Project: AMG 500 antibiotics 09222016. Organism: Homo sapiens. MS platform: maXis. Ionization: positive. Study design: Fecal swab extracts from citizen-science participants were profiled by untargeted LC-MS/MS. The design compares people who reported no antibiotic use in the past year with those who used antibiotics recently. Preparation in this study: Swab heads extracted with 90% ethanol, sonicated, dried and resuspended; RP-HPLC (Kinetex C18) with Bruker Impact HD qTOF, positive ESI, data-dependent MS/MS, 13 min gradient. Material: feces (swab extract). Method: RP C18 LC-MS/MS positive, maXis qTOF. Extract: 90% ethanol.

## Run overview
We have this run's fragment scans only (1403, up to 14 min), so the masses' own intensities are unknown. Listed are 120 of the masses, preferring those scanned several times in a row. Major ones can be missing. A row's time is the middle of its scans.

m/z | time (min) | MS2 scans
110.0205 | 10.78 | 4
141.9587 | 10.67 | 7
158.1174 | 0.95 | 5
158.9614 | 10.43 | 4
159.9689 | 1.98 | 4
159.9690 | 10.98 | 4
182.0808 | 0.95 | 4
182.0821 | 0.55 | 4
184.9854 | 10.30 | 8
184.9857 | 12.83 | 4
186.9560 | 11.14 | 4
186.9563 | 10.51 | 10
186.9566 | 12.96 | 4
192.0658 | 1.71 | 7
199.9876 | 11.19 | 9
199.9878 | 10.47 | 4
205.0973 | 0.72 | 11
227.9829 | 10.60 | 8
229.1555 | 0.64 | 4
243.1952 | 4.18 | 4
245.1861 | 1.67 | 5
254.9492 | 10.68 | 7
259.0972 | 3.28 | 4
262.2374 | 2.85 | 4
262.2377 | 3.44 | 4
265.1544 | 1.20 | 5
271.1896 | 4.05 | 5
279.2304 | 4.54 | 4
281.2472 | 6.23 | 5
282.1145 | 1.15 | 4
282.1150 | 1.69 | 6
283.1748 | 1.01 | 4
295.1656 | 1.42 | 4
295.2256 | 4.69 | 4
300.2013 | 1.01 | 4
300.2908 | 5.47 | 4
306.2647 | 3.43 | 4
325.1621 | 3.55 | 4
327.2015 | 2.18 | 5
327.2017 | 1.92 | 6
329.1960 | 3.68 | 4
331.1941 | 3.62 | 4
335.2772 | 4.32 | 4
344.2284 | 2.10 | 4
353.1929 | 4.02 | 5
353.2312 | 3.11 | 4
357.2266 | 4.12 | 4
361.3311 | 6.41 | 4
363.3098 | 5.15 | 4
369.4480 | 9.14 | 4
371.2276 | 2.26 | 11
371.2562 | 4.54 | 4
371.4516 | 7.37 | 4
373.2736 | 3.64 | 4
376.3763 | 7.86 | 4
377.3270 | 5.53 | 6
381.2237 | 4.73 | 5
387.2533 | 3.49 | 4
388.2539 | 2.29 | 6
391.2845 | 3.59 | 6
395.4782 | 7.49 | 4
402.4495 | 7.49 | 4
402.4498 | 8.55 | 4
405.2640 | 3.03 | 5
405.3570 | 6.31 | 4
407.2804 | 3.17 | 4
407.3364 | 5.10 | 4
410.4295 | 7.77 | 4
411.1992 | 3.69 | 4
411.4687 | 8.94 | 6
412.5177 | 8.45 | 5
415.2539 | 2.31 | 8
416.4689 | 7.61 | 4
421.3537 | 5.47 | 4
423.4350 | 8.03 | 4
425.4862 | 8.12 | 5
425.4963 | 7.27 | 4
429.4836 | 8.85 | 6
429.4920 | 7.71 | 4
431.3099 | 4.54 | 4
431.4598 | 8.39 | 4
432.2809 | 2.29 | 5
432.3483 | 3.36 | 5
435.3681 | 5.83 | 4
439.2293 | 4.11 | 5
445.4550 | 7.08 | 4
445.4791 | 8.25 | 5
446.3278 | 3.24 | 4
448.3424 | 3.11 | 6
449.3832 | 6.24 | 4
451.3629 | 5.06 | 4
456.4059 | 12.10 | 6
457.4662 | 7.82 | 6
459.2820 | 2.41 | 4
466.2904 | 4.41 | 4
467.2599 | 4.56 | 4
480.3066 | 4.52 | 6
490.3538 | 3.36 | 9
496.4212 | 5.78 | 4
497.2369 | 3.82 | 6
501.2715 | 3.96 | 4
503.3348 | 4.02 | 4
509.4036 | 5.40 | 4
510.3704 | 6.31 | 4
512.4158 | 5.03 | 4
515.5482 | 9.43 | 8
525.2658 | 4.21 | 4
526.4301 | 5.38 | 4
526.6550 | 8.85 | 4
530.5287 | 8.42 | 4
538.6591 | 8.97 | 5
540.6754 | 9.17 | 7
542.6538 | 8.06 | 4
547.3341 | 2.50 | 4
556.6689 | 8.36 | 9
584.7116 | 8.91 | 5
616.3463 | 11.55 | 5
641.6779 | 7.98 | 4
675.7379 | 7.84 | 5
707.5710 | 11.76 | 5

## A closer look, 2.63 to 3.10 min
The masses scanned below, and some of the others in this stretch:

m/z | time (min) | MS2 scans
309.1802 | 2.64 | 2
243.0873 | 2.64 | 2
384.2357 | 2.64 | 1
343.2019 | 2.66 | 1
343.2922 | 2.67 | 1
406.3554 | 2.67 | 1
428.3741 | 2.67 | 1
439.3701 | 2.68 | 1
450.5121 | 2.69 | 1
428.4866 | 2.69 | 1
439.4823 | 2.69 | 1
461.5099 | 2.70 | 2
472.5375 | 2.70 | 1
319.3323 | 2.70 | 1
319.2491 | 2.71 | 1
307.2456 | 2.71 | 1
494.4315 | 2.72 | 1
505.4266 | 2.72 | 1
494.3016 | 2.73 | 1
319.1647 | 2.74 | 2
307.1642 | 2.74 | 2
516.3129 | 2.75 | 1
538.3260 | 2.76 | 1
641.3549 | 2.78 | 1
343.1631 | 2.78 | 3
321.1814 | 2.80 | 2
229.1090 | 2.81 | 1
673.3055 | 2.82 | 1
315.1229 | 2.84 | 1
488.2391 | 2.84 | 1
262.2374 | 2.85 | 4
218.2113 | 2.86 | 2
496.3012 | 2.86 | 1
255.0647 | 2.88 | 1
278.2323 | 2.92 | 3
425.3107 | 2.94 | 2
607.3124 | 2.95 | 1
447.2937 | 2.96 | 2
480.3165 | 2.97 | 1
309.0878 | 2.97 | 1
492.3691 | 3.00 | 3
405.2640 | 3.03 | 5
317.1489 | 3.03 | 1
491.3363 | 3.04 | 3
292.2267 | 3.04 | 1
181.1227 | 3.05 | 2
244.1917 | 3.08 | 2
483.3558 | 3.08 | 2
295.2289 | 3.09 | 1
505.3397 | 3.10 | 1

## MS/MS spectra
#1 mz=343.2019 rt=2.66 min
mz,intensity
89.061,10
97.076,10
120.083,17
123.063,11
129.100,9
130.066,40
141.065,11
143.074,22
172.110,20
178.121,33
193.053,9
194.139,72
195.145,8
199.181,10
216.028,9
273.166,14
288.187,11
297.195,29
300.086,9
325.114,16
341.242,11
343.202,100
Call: Neutral losses: CH2O2 to 297.195. Low-mass fragments fit 130.066 C9H8N+, 97.076 C5H9N2+. Commonly read as 130.066 (indole methylene), though other structures fit. No confident formula. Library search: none.

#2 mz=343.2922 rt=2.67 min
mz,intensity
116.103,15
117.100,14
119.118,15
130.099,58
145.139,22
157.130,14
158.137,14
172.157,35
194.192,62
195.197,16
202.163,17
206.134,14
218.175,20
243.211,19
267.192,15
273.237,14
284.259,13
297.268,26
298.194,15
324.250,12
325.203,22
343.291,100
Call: Low-mass fragments fit 119.118 C5H15N2O+. Candidate ion formulas, none certain: C19H39N2O3+ 0.12. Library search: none.

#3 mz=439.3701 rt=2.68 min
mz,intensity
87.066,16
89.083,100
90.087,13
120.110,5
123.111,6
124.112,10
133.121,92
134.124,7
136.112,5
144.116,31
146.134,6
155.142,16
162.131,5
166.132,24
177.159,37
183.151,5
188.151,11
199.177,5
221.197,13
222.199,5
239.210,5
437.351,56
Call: Low-mass fragments fit 133.121 C7H17O2+, 124.112 C8H14N+. No confident formula. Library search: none.

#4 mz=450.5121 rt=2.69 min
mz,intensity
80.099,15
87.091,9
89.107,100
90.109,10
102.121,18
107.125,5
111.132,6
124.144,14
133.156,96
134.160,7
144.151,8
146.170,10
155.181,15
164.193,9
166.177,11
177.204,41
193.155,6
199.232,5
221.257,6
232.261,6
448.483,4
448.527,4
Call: Low-mass fragments fit 89.107 C4H13N2+, 87.091 C4H11N2+. No confident formula. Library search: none.

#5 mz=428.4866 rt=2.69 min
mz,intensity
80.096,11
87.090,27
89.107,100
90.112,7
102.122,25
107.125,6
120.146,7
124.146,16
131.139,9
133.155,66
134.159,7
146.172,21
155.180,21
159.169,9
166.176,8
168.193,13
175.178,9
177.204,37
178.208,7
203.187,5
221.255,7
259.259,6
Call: Low-mass fragments fit 155.180 C11H23+, 89.107 C4H13N2+, 87.090 C4H11N2+. No confident formula. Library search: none.

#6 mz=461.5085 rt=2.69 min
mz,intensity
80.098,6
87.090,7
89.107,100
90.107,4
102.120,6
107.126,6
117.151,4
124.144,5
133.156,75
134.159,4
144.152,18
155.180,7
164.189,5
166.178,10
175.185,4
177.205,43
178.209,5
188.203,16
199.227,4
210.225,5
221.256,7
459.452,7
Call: Low-mass fragments fit 155.180 C11H23+, 89.107 C4H13N2+. No confident formula. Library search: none.

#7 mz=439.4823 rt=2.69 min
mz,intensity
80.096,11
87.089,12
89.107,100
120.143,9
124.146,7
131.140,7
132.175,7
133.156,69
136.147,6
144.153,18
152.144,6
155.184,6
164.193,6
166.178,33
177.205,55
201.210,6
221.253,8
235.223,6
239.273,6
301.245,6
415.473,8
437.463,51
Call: Low-mass fragments fit 152.144 C10H18N+, 89.107 C4H13N2+. No confident formula. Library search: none.

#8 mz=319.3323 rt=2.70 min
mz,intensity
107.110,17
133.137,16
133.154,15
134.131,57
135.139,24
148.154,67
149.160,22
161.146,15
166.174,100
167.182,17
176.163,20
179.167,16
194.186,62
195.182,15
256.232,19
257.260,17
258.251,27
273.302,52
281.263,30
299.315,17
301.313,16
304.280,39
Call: No confident formula. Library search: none.

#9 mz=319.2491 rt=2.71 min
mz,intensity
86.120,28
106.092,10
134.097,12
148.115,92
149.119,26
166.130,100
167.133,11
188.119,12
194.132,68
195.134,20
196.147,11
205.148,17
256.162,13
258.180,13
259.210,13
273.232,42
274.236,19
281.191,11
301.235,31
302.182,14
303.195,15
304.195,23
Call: Low-mass fragments fit 134.097 C9H12N+. No confident formula. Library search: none.

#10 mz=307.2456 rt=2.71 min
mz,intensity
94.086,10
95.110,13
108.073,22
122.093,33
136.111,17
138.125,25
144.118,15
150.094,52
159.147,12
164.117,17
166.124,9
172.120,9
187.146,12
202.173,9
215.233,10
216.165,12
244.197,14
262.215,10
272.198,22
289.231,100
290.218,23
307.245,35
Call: Neutral losses: NH3 to 290.218. No confident formula. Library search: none.

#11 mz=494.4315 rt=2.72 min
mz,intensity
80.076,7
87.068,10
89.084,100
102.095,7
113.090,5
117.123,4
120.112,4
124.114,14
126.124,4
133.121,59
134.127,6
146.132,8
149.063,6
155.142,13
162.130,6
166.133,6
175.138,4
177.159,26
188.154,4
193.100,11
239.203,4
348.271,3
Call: Low-mass fragments fit 133.121 C7H17O2+. Candidate ion formulas, none certain: C29H56N3O3+ 0.36. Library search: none.

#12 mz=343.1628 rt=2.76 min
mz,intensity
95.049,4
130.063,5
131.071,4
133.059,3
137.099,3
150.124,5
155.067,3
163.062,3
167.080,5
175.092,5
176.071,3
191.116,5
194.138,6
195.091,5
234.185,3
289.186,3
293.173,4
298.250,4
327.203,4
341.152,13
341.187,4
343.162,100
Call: Ion C17H24N2NaO4+, likely [M+Na]+ of C17H24N2O4; structure open. This ion alone may not settle the call. Estimated probability 0.83.
Peaks:
- m/z 95.049 C6H7O+
- m/z 130.063 C7H9NNa+
- m/z 131.071 C6H11O3+
- m/z 133.059 C4H9N2O3+
- m/z 150.124 C8H17NNa+
- m/z 155.067 C6H12NaO3+
- m/z 167.080 C6H12N2NaO2+
- m/z 176.071 C10H10NO2+
- m/z 194.138 C8H20NO4+
- m/z 234.185 C15H24NO+
- m/z 343.162 C17H24N2NaO4+ (precursor)

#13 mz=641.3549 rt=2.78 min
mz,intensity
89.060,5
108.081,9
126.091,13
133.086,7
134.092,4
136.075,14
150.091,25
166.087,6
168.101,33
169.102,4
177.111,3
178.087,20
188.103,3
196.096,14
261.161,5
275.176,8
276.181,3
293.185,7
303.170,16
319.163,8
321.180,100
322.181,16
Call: Elutes with scan 12, and the two masses fit one molecule, C17H24N2O4, as [M+Na]+ there and [2M+H]+ here. The ion is then C34H49N4O8+.
Peaks:
- m/z 108.081 C7H10N+
- m/z 126.091 C7H12NO+
- m/z 136.075 C8H10NO+
- m/z 150.091 C9H12NO+
- m/z 166.087 C9H12NO2+
- m/z 168.101 C9H14NO2+
- m/z 178.087 C10H12NO2+
- m/z 196.096 C10H14NO3+
- m/z 275.176 C16H23N2O2+
- m/z 293.185 C16H25N2O3+
- m/z 303.170 C17H23N2O3+
- m/z 321.180 C17H25N2O4+

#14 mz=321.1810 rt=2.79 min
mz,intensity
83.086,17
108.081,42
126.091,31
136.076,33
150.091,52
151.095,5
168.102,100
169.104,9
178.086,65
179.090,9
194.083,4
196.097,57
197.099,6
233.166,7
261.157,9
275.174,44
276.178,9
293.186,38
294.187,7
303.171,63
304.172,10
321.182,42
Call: Comes out with scan 12, and together they fit one molecule, C17H24N2O4, as [M+Na]+ there and [M+H]+ here. So this ion is probably C17H25N2O4+.
Peaks:
- m/z 83.086 C6H11+
- m/z 108.081 C7H10N+
- m/z 126.091 C7H12NO+
- m/z 136.076 C8H10NO+
- m/z 150.091 C9H12NO+
- m/z 168.102 C9H14NO2+
- m/z 178.086 C10H12NO2+
- m/z 196.097 C10H14NO3+
- m/z 233.166 C14H21N2O+
- m/z 275.174 C16H23N2O2+
- m/z 293.186 C16H25N2O3+
- m/z 303.171 C17H23N2O3+
- m/z 321.182 C17H25N2O4+ (precursor)

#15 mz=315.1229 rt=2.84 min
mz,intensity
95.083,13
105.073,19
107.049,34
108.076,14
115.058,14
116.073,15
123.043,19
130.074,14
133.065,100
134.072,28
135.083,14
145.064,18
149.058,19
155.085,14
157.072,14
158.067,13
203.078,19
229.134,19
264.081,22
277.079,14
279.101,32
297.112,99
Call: Ion C18H19O5+, likely [M+H]+ of C18H18O5; structure open.

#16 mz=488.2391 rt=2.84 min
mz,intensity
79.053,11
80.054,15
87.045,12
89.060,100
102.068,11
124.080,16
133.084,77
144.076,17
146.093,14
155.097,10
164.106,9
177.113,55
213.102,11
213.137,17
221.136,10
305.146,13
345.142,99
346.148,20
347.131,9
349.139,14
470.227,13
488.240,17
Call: Tentative composition C25H34N3O7+. This scan alone may not settle the call. Estimated probability 0.63.
Peaks:
- m/z 79.053 C6H7+
- m/z 87.045 C4H7O2+
- m/z 144.076 C5H10N3O2+
- m/z 146.093 C5H12N3O2+
- m/z 164.106 C10H14NO+
- m/z 213.102 C13H13N2O+
- m/z 213.137 C14H17N2+
- m/z 345.142 C18H21N2O5+
- m/z 349.139 C17H21N2O6+
- m/z 470.227 C25H32N3O6+
- m/z 488.240 C25H34N3O7+ (precursor)

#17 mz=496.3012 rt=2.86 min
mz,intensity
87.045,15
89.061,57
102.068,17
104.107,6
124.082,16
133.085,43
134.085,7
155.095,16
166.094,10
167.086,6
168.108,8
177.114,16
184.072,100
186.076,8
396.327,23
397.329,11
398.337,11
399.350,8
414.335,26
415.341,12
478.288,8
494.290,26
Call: Tentative composition C23H47NO8P+. Estimated probability 0.83. Class: Glycerophospholipids.
Peaks:
- m/z 87.045 C4H7O2+
- m/z 89.061 C4H9O2+
- m/z 104.107 C5H14NO+
- m/z 133.085 C6H13O3+
- m/z 167.086 C13H11+
- m/z 184.072 C5H15NO4P+
- m/z 396.327 C20H47NO4P+

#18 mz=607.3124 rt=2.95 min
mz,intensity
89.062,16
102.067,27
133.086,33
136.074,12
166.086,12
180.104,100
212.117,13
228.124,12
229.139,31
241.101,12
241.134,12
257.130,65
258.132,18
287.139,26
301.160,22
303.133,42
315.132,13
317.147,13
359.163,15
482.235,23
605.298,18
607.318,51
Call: Tentative composition C33H43N4O7+. This scan alone may not settle the call. Estimated probability 0.81.
Peaks:
- m/z 166.086 C9H12NO2+
- m/z 212.117 C13H14N3+
- m/z 228.124 C11H18NO4+
- m/z 241.134 C15H17N2O+
- m/z 257.130 C15H17N2O2+
- m/z 287.139 C16H19N2O3+
- m/z 301.160 C22H21O+
- m/z 303.133 C16H19N2O4+
- m/z 359.163 C24H23O3+
- m/z 482.235 C31H32NO4+
- m/z 607.318 C33H43N4O7+ (precursor)

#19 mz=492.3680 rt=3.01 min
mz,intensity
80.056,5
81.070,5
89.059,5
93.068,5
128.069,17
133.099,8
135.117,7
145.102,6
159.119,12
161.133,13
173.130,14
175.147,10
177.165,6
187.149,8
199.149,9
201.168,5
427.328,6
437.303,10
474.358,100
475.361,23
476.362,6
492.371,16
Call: Ion formula C29H50NO5+; adduct and structure open. Estimated probability 0.96.
Peaks:
- m/z 81.070 C6H9+
- m/z 128.069 C6H10NO2+
- m/z 135.117 C10H15+
- m/z 145.102 C11H13+
- m/z 161.133 C12H17+
- m/z 175.147 C13H19+
- m/z 187.149 C14H19+
- m/z 199.149 C15H19+
- m/z 474.358 C29H48NO4+
- m/z 492.371 C29H50NO5+ (precursor)

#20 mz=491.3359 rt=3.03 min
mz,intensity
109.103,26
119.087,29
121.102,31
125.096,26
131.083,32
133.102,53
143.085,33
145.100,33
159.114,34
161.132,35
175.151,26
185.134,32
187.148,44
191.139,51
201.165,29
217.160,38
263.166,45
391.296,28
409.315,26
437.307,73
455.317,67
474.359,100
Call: Tentative composition C29H47O6+. Estimated probability 0.83.
Peaks:
- m/z 121.102 C9H13+
- m/z 125.096 C8H13O+
- m/z 133.102 C10H13+
- m/z 143.085 C11H11+
- m/z 145.100 C11H13+
- m/z 161.132 C12H17+
- m/z 187.148 C14H19+
- m/z 201.165 C15H21+
- m/z 217.160 C15H21O+
- m/z 263.166 C16H23O3+
- m/z 391.296 C28H39O+
- m/z 437.307 C29H41O3+
- m/z 455.317 C29H43O4+

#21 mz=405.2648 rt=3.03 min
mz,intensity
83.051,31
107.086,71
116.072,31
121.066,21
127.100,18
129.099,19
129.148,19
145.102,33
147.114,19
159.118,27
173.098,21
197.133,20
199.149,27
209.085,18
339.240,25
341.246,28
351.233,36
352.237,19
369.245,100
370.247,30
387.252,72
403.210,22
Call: Ion formula C24H37O5+; adduct and structure open. Estimated probability 0.92.
Peaks:
- m/z 107.086 C8H11+
- m/z 145.102 C11H13+
- m/z 159.118 C12H15+
- m/z 197.133 C15H17+
- m/z 199.149 C15H19+
- m/z 341.246 C23H33O2+
- m/z 351.233 C24H31O2+
- m/z 369.245 C24H33O3+
- m/z 387.252 C24H35O4+
Ranked candidates for C24H36O5 [M+H]+:
- 2beta,3beta-Dihydroxy-6-oxo-5alpha-chol-7-en-24-oic acid, CC(CCC(=O)O)C1CCC2C3=CC(=O)C4CC(O)C(O)CC4(C)C3CCC21C, p=0.15
- 3alpha-Hydroxy-11,12-dioxo-5beta-cholan-24-oic Acid, CC(CCC(=O)O)C1CCC2C3CCC4CC(O)CCC4(C)C3C(=O)C(=O)C12C, p=0.03
- not listed, p=0.82

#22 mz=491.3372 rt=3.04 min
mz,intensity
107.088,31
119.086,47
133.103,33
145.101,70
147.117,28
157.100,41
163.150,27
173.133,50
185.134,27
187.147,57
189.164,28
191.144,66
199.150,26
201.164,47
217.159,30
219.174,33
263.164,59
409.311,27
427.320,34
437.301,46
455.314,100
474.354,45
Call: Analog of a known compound (CC1CCC2(C(=O)O)CCC3(C)C(=CCC4C5(C)C(O)C(O)C(O)C(C)(C)C5CCC43C)C2C1(C)O); mass difference -14.0157, -CH2. (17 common, 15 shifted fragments) Ion C29H47O6+, neutral C29H46O6. The link is tentative.
Peaks:
- m/z 119.086 C9H11+
- m/z 145.101 C11H13+
- m/z 147.117 C11H15+
- m/z 157.100 C12H13+
- m/z 173.133 C13H17+
- m/z 185.134 C14H17+
- m/z 187.147 C14H19+
- m/z 189.164 C14H21+
- m/z 191.144 C13H19O+
- m/z 201.164 C15H21+
- m/z 217.159 C15H21O+
- m/z 219.174 C15H23O+
- m/z 409.311 C28H41O2+
- m/z 427.320 C28H43O3+
- m/z 455.314 C29H43O4+

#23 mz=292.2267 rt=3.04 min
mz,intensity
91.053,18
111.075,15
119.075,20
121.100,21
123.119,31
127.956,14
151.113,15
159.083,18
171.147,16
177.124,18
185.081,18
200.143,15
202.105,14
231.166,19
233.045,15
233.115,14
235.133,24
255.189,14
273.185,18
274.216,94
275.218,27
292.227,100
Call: Ion formula C18H30NO2+; adduct and structure open. Much of the strong signal is not assigned to this ion.

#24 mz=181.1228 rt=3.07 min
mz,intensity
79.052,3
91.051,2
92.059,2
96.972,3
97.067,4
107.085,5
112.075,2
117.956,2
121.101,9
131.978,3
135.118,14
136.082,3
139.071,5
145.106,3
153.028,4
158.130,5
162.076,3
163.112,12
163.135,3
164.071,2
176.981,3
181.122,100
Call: Ion C11H17O2+, likely [M+H]+ of C11H16O2; structure open.

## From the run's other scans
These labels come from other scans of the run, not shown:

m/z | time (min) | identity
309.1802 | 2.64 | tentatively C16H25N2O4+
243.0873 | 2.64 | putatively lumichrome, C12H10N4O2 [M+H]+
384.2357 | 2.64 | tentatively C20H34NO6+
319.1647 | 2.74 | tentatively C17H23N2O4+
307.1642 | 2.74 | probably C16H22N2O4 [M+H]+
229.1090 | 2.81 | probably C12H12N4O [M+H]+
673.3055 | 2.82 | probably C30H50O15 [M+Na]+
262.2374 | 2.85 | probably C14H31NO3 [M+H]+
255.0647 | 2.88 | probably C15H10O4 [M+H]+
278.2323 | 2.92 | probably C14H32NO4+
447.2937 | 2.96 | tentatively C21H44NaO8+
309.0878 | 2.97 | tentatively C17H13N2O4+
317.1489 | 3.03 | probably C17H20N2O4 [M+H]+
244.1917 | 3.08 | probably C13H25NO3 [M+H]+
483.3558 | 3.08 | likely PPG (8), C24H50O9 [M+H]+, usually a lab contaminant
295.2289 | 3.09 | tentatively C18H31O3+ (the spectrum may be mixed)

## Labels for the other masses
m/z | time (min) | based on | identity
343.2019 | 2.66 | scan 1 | no label
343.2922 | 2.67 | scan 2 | no label
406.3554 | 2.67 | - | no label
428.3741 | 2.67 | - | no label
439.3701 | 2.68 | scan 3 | no label
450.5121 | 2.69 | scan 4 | no label
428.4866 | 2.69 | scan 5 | no label
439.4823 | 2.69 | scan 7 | no label
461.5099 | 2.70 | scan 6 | no label
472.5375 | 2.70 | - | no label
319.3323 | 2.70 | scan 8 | no label
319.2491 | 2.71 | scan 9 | no label
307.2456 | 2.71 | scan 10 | no label
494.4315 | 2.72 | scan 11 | no label
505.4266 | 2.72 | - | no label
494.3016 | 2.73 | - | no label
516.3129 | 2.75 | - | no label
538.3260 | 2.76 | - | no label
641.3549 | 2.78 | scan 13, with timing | probably [2M+H]+ of the molecule that gives 343.1631 (C17H24N2O4)
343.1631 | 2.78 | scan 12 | probably C17H24N2O4 [M+Na]+
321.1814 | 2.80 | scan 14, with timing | probably [M+H]+ of the molecule that gives 343.1631 (C17H24N2O4)
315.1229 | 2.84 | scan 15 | probably C18H18O5 [M+H]+
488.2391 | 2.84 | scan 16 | tentatively C25H34N3O7+
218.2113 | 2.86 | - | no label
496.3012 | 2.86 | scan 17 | tentatively C23H47NO8P+
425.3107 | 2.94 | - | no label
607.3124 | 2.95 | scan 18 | tentatively C33H43N4O7+
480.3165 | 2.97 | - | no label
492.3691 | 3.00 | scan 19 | C29H50NO5+
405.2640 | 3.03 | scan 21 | C24H37O5+
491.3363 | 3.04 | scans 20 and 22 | tentatively C29H47O6+
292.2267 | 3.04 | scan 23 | probably C18H30NO2+ (the spectrum may be mixed)
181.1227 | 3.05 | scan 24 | probably C11H16O2 [M+H]+
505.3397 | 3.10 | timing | probably [M+Na]+ of the molecule that gives 483.3558 (likely PPG (8)), usually a lab contaminant

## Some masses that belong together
- At 2.78 min, 3 masses probably come from one molecule, C17H24N2O4: 343.1631 [M+Na]+, 321.1814 [M+H]+ and 641.3549 [2M+H]+.
- At 3.08 min, 2 masses probably come from one molecule, likely PPG (8) (C24H50O9), usually a lab contaminant: 483.3558 [M+H]+ and 505.3397 [M+Na]+.